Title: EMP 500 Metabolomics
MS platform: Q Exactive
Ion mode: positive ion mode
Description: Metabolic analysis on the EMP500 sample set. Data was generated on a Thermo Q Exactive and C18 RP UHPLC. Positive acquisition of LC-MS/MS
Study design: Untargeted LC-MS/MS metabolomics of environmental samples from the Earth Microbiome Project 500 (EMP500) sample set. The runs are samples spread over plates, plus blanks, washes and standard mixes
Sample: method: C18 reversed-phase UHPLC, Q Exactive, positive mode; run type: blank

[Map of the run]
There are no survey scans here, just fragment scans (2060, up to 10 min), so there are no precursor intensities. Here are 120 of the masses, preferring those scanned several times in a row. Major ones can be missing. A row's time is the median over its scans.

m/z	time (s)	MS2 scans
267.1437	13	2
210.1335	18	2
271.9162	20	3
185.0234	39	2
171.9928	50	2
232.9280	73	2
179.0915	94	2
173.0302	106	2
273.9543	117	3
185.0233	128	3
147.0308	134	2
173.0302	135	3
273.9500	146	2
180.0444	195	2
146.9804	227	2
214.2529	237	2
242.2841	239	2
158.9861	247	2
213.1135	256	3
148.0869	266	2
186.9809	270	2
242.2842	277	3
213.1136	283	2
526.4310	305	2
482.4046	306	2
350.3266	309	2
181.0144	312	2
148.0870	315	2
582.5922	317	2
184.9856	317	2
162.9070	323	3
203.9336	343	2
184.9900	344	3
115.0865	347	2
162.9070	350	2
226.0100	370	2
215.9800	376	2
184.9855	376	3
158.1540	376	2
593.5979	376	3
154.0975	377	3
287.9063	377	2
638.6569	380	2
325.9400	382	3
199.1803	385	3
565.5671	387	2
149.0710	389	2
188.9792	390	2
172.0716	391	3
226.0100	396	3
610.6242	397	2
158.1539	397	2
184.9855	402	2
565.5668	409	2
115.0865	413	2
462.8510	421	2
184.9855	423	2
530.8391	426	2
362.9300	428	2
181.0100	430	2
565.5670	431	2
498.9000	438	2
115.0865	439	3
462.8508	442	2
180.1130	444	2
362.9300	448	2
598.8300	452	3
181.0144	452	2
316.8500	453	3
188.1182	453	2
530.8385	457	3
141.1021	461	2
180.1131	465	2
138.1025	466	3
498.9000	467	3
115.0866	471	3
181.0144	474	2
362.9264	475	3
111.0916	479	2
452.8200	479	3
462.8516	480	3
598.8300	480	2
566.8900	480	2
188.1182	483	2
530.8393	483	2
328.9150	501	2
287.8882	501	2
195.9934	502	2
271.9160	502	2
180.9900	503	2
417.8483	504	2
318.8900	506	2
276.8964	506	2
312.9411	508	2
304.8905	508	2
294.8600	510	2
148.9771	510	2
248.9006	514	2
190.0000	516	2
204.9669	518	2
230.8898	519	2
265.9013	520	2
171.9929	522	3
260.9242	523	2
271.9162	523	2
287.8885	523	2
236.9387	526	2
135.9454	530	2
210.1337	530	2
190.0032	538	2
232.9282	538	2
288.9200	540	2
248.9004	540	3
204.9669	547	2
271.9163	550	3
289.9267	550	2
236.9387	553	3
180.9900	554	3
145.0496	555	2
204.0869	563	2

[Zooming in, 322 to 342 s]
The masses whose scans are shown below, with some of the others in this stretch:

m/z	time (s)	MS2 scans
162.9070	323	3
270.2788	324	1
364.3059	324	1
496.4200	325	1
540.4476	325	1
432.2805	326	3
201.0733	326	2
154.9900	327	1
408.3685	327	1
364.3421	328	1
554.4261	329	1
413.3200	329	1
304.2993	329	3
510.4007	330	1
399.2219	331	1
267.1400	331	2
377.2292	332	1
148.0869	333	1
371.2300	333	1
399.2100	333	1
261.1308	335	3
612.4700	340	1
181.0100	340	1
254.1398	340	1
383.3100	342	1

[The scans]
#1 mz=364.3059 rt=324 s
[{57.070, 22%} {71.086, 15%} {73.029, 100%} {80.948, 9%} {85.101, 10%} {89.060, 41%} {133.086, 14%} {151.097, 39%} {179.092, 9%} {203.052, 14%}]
Likely 2-[2-(2-dodecoxyethoxy)ethoxy]ethyl formate, CCCCCCCCCCCCOCCOCCOCCOC=O or a close isomer (C19H38O5, [M+NH4]+).
Peaks: 57.070 C4H9+; 71.086 C5H11+; 73.029 C3H5O2+; 85.101 C6H13+; 151.097 C6H15O4+; 179.092 C7H15O5+ loss of C12H27N

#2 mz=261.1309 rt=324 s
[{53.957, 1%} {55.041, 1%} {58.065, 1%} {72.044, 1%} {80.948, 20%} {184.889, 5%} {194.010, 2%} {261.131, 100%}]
Ion formula C10H22NaO6+; adduct and structure open. Another ion of the same compound would help confirm this.

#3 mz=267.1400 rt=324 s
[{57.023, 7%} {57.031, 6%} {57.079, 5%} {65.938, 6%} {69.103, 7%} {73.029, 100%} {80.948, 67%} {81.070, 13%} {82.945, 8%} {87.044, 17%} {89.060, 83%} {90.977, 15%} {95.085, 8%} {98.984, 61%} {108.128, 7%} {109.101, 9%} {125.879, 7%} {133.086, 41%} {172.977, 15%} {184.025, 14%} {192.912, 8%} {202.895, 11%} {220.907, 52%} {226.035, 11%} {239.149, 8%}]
Fragments with one fitting formula: 109.101 C8H13+, 95.085 C7H11+, 89.060 C4H9O2+, 87.044 C4H7O2+, 81.070 C6H9+, 73.029 C3H5O2+. Formula: undetermined. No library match.

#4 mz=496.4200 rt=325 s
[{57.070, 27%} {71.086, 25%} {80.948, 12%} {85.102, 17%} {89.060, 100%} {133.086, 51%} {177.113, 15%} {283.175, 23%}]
Tentatively 3,6,9,12,15,18-Hexaoxadotriacontan-1-ol, CCCCCCCCCCCCCCOCCOCCOCCOCCOCCOCCO or a related isomer (C26H54O7, [M+NH4]+).
Peaks: 57.070 C4H9+; 71.086 C5H11+; 85.102 C6H13+; 283.175 C12H27O7+

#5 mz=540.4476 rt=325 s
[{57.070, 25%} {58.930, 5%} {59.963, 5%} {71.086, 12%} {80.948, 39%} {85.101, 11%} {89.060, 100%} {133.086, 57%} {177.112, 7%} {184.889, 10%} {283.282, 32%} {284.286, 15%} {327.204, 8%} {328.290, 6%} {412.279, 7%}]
C28H62NO8+; most likely C28H58O8 as [M+NH4]+. No structure assigned. Likely class: Organooxygen compounds.
Peaks: 57.070 C4H9+; 71.086 C5H11+; 85.101 C6H13+
Chance of each structure for C28H58O8 [M+NH4]+: CCCCCCCCCCCCCCOCCOCCOCCOCCOCCOCCOCCO: 45%; something else: 55%

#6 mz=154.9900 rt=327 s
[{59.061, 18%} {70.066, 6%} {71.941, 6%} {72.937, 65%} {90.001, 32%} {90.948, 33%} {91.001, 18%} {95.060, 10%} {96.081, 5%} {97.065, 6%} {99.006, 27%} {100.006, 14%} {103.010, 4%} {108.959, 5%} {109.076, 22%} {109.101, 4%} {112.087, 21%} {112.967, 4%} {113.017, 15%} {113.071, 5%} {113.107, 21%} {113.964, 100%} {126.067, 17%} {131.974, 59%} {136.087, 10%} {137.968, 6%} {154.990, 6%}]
Reads as iron adduct ion (FeC4H7N2O+).

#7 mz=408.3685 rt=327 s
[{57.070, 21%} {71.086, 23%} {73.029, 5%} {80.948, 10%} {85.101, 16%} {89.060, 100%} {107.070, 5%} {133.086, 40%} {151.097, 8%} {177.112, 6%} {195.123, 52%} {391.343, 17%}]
Tentatively 2-[2-[2-(2-tetradecoxyethoxy)ethoxy]ethoxy]ethanol, CCCCCCCCCCCCCCOCCOCCOCCOCCO or a related isomer (C22H46O5, [M+NH4]+). Likely class: Organooxygen compounds.
Peaks: 57.070 C4H9+; 71.086 C5H11+; 73.029 C3H5O2+; 85.101 C6H13+; 107.070 C4H11O3+; 151.097 C6H15O4+; 195.123 C8H19O5+; 391.343 C22H47O5+ loss of NH3

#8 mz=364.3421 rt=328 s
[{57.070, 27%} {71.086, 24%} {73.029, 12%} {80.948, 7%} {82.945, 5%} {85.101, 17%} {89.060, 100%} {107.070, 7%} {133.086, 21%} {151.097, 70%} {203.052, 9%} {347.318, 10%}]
Likely 2-[2-(2-tetradecoxyethoxy)ethoxy]ethanol, CCCCCCCCCCCCCCOCCOCCOCCO or a close isomer (C20H42O4, [M+NH4]+).
Peaks: 57.070 C4H9+; 71.086 C5H11+; 73.029 C3H5O2+; 85.101 C6H13+; 107.070 C4H11O3+; 151.097 C6H15O4+

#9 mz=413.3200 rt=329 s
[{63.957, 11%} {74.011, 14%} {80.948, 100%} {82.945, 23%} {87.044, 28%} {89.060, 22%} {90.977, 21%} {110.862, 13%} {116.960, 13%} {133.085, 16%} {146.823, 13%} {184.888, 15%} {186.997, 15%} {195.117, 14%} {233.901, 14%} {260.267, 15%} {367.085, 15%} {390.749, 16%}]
Fragments with one fitting formula: 89.060 C4H9O2+, 87.044 C4H7O2+. Formula: undetermined. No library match.

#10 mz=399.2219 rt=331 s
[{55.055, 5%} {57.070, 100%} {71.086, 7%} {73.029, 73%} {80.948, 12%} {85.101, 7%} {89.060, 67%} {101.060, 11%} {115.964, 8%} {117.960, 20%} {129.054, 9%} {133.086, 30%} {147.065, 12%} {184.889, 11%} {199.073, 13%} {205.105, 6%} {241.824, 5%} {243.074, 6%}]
C17H35O10+; most likely C17H34O10 as [M+H]+. No structure assigned. This scan alone may not settle the call.
Peaks: 55.055 C4H7+; 57.070 C4H9+; 71.086 C5H11+; 73.029 C3H5O2+; 85.101 C6H13+; 89.060 C4H9O2+; 101.060 C5H9O2+; 129.054 C6H9O3+; 133.086 C6H13O3+; 147.065 C6H11O4+
Chance of each structure for C17H34O10 [M+H]+: O=COCCOCCOCCOCCOCCOCCOCCOCCO (in silico): 13%; O=C(O)CCOCCOCCOCCOCCOCCOCCOCCO: 12%; something else: 75%

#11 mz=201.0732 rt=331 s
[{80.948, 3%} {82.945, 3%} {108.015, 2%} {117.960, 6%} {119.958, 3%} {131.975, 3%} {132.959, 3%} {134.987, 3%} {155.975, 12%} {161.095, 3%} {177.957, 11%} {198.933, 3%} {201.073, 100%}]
Likely inorganic or metal-containing ion. This scan alone may not settle the call.

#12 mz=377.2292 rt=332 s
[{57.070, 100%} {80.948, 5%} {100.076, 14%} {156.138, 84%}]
Ion formula probably C20H34NaO5+. Another ion of the same compound would help confirm this.
Peaks: 57.070 C4H9+

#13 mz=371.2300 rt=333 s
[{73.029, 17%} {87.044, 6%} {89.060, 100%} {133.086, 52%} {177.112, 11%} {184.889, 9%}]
Likely Octaethylene glycol, OCCOCCOCCOCCOCCOCCOCCOCCO or a close isomer (C16H34O9, [M+H]+).
Peaks: 73.029 C3H5O2+; 87.044 C4H7O2+; 89.060 C4H9O2+; 133.086 C6H13O3+; 177.112 C8H17O4+ loss of C8H18O5
Chance of each structure for C16H34O9 [M+H]+: Octaethylene glycol, OCCOCCOCCOCCOCCOCCOCCOCCO: 46%; something else: 54%

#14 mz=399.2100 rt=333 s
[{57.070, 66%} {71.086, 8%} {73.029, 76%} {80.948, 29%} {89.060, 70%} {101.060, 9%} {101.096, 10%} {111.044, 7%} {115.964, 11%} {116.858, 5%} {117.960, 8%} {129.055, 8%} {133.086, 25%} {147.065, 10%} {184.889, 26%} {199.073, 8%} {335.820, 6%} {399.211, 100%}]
Fragments with one fitting formula: 133.086 C6H13O3+, 129.055 C6H9O3+, 111.044 C6H7O2+, 101.096 C6H13O+, 101.060 C5H9O2+, 89.060 C4H9O2+, 73.029 C3H5O2+, 71.086 C5H11+, 57.070 C4H9+. Tentative formulas, best first: C17H32N2NaO7+, score 0.28. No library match.

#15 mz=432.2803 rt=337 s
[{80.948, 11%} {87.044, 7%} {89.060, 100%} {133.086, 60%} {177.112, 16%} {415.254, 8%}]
[M+NH4]+ of C18H38O10, probably Nonaethylene glycol, OCCOCCOCCOCCOCCOCCOCCOCCOCCO.
Peaks: 87.044 C4H7O2+; 89.060 C4H9O2+ from *CCOCCO; 133.086 C6H13O3+ from *CCOCCOCCO; 177.112 C8H17O4+ from *CCOCCOCCOCCO; 415.254 C18H39O10+ loss of NH3
Chance of each structure for C18H38O10 [M+NH4]+: Nonaethylene glycol, OCCOCCOCCOCCOCCOCCOCCOCCOCCO: 87%; something else: 13%

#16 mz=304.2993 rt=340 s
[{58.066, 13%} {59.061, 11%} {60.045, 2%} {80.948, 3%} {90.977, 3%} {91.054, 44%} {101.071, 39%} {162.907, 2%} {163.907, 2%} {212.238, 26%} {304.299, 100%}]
Likely Benzododecinium, CCCCCCCCCCCC[N+](C)(C)Cc1ccccc1 or a close isomer (C21H38N, [M]+). Likely class: Benzene and substituted derivatives.
Peaks: 58.066 C3H8N+; 91.054 C7H7+; 212.238 C14H30N+ loss of C7H8; 304.299 precursor

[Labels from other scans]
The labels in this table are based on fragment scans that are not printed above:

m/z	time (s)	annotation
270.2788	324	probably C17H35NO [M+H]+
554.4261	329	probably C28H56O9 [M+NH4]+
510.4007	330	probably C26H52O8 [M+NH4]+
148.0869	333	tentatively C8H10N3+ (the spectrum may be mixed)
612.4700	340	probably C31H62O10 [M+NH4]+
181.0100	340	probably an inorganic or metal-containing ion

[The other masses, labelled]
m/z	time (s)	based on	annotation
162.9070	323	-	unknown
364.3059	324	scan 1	likely 2-[2-(2-dodecoxyethoxy)ethoxy]ethyl formate or an isomer, C19H38O5 [M+NH4]+, usually a lab contaminant
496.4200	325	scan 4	tentatively 3,6,9,12,15,18-Hexaoxadotriacontan-1-ol or an isomer, C26H54O7 [M+NH4]+, usually a lab contaminant
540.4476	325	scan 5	probably C28H58O8 [M+NH4]+
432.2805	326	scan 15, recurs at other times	likely Nonaethylene glycol, C18H38O10 [M+NH4]+, usually a lab contaminant (perhaps background, or a peak's tail)
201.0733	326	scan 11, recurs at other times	probably an inorganic or metal-containing ion (perhaps background, or a peak's tail)
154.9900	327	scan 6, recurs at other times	probably an iron adduct ion (perhaps background, or a peak's tail)
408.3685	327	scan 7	tentatively 2-[2-[2-(2-tetradecoxyethoxy)ethoxy]ethoxy]ethanol or an isomer, C22H46O5 [M+NH4]+, usually a lab contaminant
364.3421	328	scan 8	likely 2-[2-(2-tetradecoxyethoxy)ethoxy]ethanol or an isomer, C20H42O4 [M+NH4]+, usually a lab contaminant
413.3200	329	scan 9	unknown
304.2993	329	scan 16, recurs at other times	likely Benzododecinium or an isomer, C21H38N [M]+, usually a lab contaminant (perhaps background, or a peak's tail)
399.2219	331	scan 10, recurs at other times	probably C17H34O10 [M+H]+ (perhaps background, or a peak's tail)
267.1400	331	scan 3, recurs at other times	unknown (perhaps background, or a peak's tail)
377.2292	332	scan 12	tentatively C20H34NaO5+
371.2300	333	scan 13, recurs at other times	likely Octaethylene glycol or an isomer, C16H34O9 [M+H]+, usually a lab contaminant (perhaps background, or a peak's tail)
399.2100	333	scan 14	unknown
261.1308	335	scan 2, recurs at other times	probably C10H22NaO6+ (perhaps background, or a peak's tail)
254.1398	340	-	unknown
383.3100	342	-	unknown